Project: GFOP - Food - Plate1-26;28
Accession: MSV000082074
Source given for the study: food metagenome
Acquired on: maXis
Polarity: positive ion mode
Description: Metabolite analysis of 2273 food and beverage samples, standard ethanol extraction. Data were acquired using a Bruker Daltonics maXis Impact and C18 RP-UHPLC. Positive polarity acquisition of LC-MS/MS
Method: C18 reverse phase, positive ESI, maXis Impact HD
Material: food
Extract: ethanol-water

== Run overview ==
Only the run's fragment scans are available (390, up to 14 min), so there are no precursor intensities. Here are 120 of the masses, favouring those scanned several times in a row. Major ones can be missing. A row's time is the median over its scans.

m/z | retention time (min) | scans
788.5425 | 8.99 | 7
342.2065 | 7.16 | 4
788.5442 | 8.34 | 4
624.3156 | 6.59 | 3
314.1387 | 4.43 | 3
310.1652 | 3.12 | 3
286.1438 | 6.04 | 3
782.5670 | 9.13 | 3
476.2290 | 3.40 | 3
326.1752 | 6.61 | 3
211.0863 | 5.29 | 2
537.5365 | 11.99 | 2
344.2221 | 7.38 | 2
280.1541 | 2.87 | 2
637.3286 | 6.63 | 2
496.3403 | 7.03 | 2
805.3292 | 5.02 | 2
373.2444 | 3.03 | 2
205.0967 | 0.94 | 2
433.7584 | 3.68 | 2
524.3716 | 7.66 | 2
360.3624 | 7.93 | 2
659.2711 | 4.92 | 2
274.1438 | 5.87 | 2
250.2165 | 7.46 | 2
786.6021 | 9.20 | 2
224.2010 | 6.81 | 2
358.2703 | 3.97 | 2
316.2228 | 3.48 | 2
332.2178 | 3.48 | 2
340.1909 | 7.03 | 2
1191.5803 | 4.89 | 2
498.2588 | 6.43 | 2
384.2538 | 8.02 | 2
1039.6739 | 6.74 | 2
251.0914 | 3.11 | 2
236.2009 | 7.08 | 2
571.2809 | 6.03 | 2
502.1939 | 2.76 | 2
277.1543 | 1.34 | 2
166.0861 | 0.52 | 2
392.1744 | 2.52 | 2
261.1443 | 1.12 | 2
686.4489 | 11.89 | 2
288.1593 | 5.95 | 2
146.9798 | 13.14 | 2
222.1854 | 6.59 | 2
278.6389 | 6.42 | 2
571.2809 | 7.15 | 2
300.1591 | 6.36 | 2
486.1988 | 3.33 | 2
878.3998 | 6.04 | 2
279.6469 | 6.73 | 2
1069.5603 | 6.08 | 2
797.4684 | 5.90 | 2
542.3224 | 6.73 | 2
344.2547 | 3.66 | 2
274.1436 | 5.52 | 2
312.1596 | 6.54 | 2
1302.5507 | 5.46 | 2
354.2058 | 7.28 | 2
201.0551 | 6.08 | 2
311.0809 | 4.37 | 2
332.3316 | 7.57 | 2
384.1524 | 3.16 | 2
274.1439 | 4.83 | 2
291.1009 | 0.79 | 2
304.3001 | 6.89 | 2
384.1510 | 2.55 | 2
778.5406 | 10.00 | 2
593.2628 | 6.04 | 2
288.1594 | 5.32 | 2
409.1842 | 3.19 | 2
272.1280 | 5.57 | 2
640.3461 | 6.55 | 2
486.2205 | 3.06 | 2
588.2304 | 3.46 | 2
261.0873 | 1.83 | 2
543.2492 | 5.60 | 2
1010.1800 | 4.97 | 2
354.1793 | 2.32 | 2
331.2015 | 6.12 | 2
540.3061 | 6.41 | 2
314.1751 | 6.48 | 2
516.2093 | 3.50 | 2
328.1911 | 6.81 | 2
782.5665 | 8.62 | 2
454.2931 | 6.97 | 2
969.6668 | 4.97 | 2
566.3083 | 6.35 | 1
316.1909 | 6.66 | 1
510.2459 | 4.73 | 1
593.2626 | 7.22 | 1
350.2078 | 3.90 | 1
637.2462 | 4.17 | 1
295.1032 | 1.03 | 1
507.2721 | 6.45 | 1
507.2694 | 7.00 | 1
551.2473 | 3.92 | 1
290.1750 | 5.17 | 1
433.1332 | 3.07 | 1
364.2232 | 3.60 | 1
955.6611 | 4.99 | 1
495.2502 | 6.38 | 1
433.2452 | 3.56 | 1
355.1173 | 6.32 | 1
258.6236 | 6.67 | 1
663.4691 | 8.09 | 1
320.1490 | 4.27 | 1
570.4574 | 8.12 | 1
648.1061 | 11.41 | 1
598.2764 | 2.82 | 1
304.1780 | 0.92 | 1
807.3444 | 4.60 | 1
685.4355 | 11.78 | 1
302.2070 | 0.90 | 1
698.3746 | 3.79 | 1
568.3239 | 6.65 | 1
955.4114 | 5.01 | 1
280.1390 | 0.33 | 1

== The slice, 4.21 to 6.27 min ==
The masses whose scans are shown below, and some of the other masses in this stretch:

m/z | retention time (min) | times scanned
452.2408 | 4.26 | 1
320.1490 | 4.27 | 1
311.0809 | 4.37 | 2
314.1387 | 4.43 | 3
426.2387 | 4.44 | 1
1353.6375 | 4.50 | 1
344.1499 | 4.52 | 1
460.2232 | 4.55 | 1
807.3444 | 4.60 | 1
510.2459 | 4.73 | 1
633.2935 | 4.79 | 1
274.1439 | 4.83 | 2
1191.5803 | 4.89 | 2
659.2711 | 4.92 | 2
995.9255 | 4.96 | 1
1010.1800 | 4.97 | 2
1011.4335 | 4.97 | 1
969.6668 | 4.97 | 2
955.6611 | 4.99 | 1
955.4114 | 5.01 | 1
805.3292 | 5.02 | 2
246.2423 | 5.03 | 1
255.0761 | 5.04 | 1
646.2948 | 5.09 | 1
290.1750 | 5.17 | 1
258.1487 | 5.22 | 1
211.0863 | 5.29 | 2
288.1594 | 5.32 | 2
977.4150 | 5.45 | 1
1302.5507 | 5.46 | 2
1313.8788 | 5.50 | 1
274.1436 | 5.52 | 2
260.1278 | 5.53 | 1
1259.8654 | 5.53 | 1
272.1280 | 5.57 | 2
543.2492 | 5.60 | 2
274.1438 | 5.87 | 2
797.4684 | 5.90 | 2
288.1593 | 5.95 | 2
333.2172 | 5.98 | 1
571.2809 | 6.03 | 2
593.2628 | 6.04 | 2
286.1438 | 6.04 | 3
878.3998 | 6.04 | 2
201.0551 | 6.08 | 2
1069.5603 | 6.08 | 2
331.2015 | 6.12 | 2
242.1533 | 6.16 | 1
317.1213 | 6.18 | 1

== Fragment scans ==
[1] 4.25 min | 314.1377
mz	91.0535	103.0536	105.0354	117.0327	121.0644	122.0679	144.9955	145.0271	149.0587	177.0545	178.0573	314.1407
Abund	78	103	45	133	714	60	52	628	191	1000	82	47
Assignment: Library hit: feruloyltyramine; C18H19NO4; [M+H]+; COc1cc(C=CC(=O)NCCc2ccc(O)cc2)ccc1O. Class: Benzenoids > Phenols.
Peak assignments:
91.0535 = C7H7+ benzyl/tropylium
103.0536 = C8H7+
117.0327 = C8H5O+
121.0644 = C8H9O+ (piece *CCc1ccc(O)cc1)
145.0271 = C9H5O2+
149.0587 = C9H9O2+ (piece *C=Cc1ccc(O)c(OC)c1)
177.0545 = C10H9O3+ feruloyl acylium
314.1407 = C18H20NO4+ precursor

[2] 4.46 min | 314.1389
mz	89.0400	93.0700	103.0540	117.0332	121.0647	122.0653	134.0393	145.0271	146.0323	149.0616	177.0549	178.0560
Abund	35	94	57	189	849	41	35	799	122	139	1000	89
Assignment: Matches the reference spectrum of feruloyltyramine. Formula C18H19NO4, ion [M+H]+, structure COc1cc(C=CC(=O)NCCc2ccc(O)cc2)ccc1O.
Peak assignments:
93.0700 = C7H9+
103.0540 = C8H7+
117.0332 = C8H5O+
121.0647 = C8H9O+ (piece *CCc1ccc(O)cc1)
145.0271 = C9H5O2+
177.0549 = C10H9O3+ feruloyl acylium

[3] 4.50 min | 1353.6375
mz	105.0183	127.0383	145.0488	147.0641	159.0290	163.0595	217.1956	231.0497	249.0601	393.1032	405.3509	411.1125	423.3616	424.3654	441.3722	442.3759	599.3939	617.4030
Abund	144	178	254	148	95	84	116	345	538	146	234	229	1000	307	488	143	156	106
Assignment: Best ion formula, uncertain: C63H101O31+. Estimated probability 0.83. Likely class: Prenol lipids.
Peak assignments:
105.0183 = C3H5O4+
127.0383 = C6H7O3+
145.0488 = C6H9O4+
147.0641 = C6H11O4+
159.0290 = C6H7O5+
163.0595 = C6H11O5+
231.0497 = C9H11O7+
249.0601 = C9H13O8+
393.1032 = C15H21O12+
405.3509 = C30H45+
411.1125 = C15H23O13+
423.3616 = C30H47O+
441.3722 = C30H49O2+

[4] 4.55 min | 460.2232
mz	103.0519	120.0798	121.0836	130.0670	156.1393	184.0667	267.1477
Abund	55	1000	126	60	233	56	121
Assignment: Tentatively NC(Cc1ccccc1)C(=O)NC(Cc1ccccc1)C(=O)NC(Cc1ccccc1)C(=O)O or a related isomer (C27H29N3O4, [M+H]+). Estimated probability 0.68.
Peak assignments:
120.0798 = C8H10N+
267.1477 = C17H19N2O+

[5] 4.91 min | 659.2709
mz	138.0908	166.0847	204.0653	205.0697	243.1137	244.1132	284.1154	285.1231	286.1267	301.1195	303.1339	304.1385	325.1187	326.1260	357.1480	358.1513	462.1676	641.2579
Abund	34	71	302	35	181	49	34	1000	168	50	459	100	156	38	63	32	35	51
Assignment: Likely formula C35H38N4O9 ([M+H]+, ion C35H39N4O9+). Estimated probability 0.90.
Peak assignments:
204.0653 = C11H10NO3+
244.1132 = C6H18N3O7+
285.1231 = C16H17N2O3+
303.1339 = C16H19N2O4+
325.1187 = C18H17N2O4+
357.1480 = C24H21O3+
641.2579 = C35H37N4O8+ (loss of H2O)
Structure candidates for C35H38N4O9 [M+H]+, most likely first:
COC(=O)C1C(=O)c2c([nH]c(Cc3[nH]c(C=O)c(C)c3CCO)c2C)C1c1[nH]c(C=C2NC(=O)C(C3CO3)=C2C)c(C)c1CCC(=O)O (in silico) 0.20
other 0.80

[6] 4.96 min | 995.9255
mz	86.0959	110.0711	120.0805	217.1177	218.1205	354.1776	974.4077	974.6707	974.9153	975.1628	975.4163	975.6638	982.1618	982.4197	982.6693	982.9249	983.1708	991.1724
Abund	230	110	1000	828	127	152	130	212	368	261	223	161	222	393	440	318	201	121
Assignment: By mass alone: 120.0805 C8H10N+, 110.0711 C5H8N3+, 86.0959 C5H12N+. Often a marker: 120.0805 (phenylalanine immonium), 86.0959 (leucine or isoleucine immonium); isomers are possible. No formula scored well. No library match.

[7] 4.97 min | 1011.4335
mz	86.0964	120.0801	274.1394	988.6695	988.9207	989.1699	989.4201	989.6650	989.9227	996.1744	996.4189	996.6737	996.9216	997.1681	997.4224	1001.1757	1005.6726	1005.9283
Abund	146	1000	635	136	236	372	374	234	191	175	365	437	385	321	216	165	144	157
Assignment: By mass alone: 120.0801 C8H10N+, 86.0964 C5H12N+. Often a marker: 120.0801 (phenylalanine immonium); isomers are possible. No formula scored well. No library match.

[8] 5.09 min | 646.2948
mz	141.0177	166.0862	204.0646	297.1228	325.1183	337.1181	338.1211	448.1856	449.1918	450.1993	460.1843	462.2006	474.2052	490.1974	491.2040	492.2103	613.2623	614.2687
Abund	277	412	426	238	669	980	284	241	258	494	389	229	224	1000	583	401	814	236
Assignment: Neutral losses: CH4O to 614.2687. By mass alone: 166.0862 C9H12NO2+. No formula scored well. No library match.

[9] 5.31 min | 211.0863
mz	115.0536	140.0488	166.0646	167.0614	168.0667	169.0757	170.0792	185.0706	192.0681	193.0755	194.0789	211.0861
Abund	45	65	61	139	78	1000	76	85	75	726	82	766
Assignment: Neutral formula C13H10N2O ([M+H]+); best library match 1-acetyl beta carboline, SMILES CC(=O)c1nccc2c1[nH]c1ccccc12.
Peak assignments:
166.0646 = C12H8N+ (loss of CH3NO)
169.0757 = C11H9N2+ (loss of C2H2O)
185.0706 = C11H9N2O+ (loss of C2H2)
193.0755 = C13H9N2+ (loss of H2O)
211.0861 = C13H11N2O+ precursor

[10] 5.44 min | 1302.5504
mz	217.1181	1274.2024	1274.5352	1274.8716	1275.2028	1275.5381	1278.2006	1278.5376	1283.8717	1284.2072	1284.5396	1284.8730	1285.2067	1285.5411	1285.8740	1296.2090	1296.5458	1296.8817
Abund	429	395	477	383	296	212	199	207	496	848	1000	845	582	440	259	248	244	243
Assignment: Neutral losses: H2O to 1284.5396. No formula scored well. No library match.

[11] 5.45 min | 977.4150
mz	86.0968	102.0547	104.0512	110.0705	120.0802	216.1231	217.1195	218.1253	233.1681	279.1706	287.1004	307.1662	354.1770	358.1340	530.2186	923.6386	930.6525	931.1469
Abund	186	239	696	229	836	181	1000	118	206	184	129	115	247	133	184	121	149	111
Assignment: By mass alone: 120.0802 C8H10N+, 110.0705 C5H8N3+, 102.0547 C4H8NO2+, 86.0968 C5H12N+. Often a marker: 120.0802 (phenylalanine immonium), 110.0705 (histidine immonium), 86.0968 (leucine or isoleucine immonium); isomers are possible. No formula scored well. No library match.

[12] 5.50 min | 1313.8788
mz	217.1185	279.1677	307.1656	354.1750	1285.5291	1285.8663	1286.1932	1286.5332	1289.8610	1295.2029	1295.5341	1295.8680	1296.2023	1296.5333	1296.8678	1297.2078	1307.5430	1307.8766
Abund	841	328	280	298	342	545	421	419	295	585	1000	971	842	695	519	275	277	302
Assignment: Neutral losses: H2O to 1295.8680. No formula scored well. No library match.

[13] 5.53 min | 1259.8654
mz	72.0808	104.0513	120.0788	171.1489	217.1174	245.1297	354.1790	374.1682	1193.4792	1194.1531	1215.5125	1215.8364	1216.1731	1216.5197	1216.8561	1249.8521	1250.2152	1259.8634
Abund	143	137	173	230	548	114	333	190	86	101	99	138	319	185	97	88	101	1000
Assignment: Neutral losses: HNCO to 1216.8561. By mass alone: 171.1489 C9H19N2O+, 72.0808 C4H10N+. No formula scored well. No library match.

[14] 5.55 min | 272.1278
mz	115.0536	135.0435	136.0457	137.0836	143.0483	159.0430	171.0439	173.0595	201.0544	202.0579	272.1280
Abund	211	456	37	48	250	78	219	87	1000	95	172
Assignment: C16H17NO3, seen as [M+H]+. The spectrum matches Piperyline, O=C(C=CC=Cc1ccc2c(c1)OCO2)N1CCCC1 (MSI level 2).
Peak assignments:
115.0536 = C9H7+
135.0435 = C8H7O2+
143.0483 = C10H7O+
159.0430 = C10H7O2+
171.0439 = C11H7O2+
173.0595 = C11H9O2+ (piece *C=CC=Cc1ccc2c(c1)OCO2)
201.0544 = C12H9O3+ (piece *C(=O)C=CC=Cc1ccc2c(c1)OCO2)
272.1280 = C16H18NO3+ precursor

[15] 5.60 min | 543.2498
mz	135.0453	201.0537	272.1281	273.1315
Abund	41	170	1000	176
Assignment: Comes out with scan 14, and the two masses fit one molecule, C16H17NO3, as [M+H]+ there and [2M+H]+ here. The ion is then C32H35N2O6+.
Peak assignments:
201.0537 = C12H9O3+
272.1281 = C16H18NO3+

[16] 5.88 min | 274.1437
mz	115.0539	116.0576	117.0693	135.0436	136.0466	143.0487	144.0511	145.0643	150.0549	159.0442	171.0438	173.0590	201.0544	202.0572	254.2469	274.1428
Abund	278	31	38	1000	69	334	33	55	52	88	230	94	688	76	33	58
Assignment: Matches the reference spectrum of Piperlonguminine. Formula C16H19NO3, ion [M+H]+, structure CC(C)CNC(=O)C=CC=Cc1ccc2c(c1)OCO2. Compound class: Organoheterocyclic compounds > Benzodioxoles.
Peak assignments:
115.0539 = C9H7+
117.0693 = C9H9+
135.0436 = C8H7O2+
143.0487 = C10H7O+
145.0643 = C10H9O+
150.0549 = C8H8NO2+
159.0442 = C10H7O2+
171.0438 = C11H7O2+
173.0590 = C11H9O2+ (piece *C=CC=Cc1ccc2c(c1)OCO2)
201.0544 = C12H9O3+ (piece *C(=O)C=CC=Cc1ccc2c(c1)OCO2)
274.1428 = C16H20NO3+ precursor

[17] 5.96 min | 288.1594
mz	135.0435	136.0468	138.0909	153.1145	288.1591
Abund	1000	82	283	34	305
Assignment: C17H21NO3, seen as [M+H]+. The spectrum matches Piperanine, O=C(C=CCCc1ccc2c(c1)OCO2)N1CCCCC1 (MSI level 2).
Peak assignments:
135.0435 = C8H7O2+ methylenedioxybenzyl or methoxybenzoyl
138.0909 = C8H12NO+ (piece *C=CC(=O)N1CCCCC1)
288.1591 = C17H22NO3+ precursor

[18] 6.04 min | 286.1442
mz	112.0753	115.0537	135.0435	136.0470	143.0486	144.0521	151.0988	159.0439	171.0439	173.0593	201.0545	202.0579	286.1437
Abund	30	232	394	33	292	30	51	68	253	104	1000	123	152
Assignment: Putatively Piperine (C17H19NO3, [M+H]+): O=C(C=CC=Cc1ccc2c(c1)OCO2)N1CCCCC1. (Alkaloids and derivatives).
Peak assignments:
112.0753 = C6H10NO+ (piece *C(=O)N1CCCCC1)
115.0537 = C9H7+
135.0435 = C8H7O2+
143.0486 = C10H7O+
159.0439 = C10H7O2+
171.0439 = C11H7O2+
173.0593 = C11H9O2+ (piece *C=CC=Cc1ccc2c(c1)OCO2)
201.0545 = C12H9O3+ (piece *C(=O)C=CC=Cc1ccc2c(c1)OCO2)
286.1437 = C17H20NO3+ precursor

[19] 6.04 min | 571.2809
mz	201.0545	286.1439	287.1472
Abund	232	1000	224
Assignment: Appears at about the same time as scan 18, and together they fit one molecule, C17H19NO3, as [M+H]+ there and [2M+H]+ here. So this ion is probably C34H39N2O6+.
Peak assignments:
201.0545 = C12H9O3+
286.1439 = C17H20NO3+

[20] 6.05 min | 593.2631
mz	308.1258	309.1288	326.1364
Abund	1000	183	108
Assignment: Elutes with scan 18, and the two masses fit one molecule, C17H19NO3, as [M+H]+ there and [2M+Na]+ here. That would make the ion C34H38N2NaO6+.
Peak assignments:
308.1258 = C17H19NNaO3+

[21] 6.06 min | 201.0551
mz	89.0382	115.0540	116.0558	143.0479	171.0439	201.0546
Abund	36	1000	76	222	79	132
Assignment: Composition C12H9O3+; not identified further. Estimated probability 1.00. Likely class: Benzodioxoles.
Peak assignments:
115.0540 = C9H7+ (loss of C3H2O3)
143.0479 = C10H7O+ (loss of C2H2O2)
171.0439 = C11H7O2+ (loss of CH2O)
201.0546 = C12H9O3+ precursor

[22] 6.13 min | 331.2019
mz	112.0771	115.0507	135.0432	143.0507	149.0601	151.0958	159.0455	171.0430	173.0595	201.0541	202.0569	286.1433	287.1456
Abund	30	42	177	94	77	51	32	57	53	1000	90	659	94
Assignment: Likely formula C19H26N2O3 ([M+H]+, ion C19H27N2O3+). Estimated probability 0.99. Likely class: Benzodioxoles.
Peak assignments:
115.0507 = C4H7N2O2+
135.0432 = C8H7O2+
149.0601 = C9H9O2+
171.0430 = C11H7O2+
173.0595 = C11H9O2+
201.0541 = C12H9O3+
286.1433 = C17H20NO3+ (loss of C2H7N)

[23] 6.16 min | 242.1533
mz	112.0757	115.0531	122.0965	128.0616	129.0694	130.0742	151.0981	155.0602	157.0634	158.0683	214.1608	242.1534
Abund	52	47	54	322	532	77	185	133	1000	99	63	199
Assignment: Best ion formula, uncertain: C16H20NO+. A better scan would help confirm this. Estimated probability 0.75.
Peak assignments:
112.0757 = C6H10NO+
115.0531 = C9H7+
122.0965 = C8H12N+
128.0616 = C10H8+•
129.0694 = C10H9+
151.0981 = C9H13NO+•
157.0634 = C11H9O+ (loss of C5H11N)
242.1534 = C16H20NO+ precursor

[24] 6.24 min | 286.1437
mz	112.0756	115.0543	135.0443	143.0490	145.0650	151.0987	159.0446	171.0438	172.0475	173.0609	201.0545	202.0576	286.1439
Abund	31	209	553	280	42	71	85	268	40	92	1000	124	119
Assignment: [M+H]+ of Piperine (C17H19NO3); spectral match. O1COc2ccc(C=CC=CC(=O)N3CCCCC3)cc21. (Alkaloids and derivatives).
Peak assignments:
112.0756 = C6H10NO+ (piece *C(=O)N1CCCCC1)
115.0543 = C9H7+
135.0443 = C8H7O2+
143.0490 = C10H7O+
145.0650 = C10H9O+
159.0446 = C10H7O2+
171.0438 = C11H7O2+
201.0545 = C12H9O3+ (piece *C(=O)C=CC=Cc1ccc2c(c1)OCO2)
286.1439 = C17H20NO3+ precursor

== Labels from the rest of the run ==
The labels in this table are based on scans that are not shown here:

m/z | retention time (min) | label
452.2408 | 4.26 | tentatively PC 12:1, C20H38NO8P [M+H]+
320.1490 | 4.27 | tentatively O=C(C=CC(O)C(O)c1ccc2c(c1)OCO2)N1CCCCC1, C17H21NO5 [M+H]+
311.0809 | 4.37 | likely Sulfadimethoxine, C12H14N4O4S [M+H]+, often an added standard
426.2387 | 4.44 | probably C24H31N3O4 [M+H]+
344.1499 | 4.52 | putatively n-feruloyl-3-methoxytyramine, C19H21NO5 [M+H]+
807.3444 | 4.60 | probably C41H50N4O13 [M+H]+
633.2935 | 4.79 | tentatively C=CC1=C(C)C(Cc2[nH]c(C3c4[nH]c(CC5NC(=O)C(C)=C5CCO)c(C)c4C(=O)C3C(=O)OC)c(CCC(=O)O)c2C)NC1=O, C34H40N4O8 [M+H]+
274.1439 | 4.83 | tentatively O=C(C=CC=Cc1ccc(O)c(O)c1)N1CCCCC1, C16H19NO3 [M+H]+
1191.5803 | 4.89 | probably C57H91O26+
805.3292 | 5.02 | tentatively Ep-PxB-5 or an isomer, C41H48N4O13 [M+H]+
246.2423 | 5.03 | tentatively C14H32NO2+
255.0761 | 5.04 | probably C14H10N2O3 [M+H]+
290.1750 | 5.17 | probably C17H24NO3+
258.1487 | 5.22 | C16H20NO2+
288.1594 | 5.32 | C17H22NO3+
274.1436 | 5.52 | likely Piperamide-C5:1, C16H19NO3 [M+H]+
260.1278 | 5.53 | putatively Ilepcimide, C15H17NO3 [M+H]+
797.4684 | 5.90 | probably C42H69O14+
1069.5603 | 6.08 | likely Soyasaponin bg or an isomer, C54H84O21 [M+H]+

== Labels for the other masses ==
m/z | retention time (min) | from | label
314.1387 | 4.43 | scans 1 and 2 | putatively feruloyltyramine, C18H19NO4 [M+H]+
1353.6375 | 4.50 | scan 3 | tentatively C63H101O31+
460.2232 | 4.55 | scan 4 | tentatively NC(Cc1ccccc1)C(=O)NC(Cc1ccccc1)C(=O)NC(Cc1ccccc1)C(=O)O or an isomer, C27H29N3O4 [M+H]+
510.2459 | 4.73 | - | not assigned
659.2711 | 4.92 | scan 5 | probably C35H38N4O9 [M+H]+
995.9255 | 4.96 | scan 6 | not assigned
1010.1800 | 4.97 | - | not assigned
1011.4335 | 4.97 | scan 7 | not assigned
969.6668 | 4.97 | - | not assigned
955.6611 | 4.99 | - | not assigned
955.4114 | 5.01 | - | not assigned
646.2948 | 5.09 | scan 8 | not assigned
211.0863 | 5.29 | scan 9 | putatively 1-acetyl beta carboline, C13H10N2O [M+H]+
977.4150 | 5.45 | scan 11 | not assigned
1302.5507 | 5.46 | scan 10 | not assigned
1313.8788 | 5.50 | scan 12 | not assigned
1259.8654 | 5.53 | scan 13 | not assigned
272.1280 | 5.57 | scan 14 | putatively Piperyline, C16H17NO3 [M+H]+
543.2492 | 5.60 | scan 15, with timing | probably [2M+H]+ of the molecule that gives 272.1280 (putatively Piperyline)
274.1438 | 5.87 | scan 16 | putatively Piperlonguminine, C16H19NO3 [M+H]+
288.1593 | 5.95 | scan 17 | putatively Piperanine, C17H21NO3 [M+H]+
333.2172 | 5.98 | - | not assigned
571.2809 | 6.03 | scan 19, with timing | probably [2M+H]+ of the molecule that gives 286.1438 (putatively Piperine)
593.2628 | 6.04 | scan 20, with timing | probably [2M+Na]+ of the molecule that gives 286.1438 (putatively Piperine)
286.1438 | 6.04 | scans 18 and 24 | putatively Piperine, C17H19NO3 [M+H]+
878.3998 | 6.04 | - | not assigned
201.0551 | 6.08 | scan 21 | C12H9O3+
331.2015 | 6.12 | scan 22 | probably C19H26N2O3 [M+H]+
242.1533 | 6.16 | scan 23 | tentatively C16H20NO+
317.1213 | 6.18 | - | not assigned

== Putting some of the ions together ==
- At 5.57 min, 2 masses probably come from one molecule, putatively Piperyline (C16H17NO3): 272.1280 [M+H]+ and 543.2492 [2M+H]+.
- At 6.04 min, 3 masses probably come from one molecule, putatively Piperine (C17H19NO3): 286.1438 [M+H]+, 571.2809 [2M+H]+ and 593.2628 [2M+Na]+.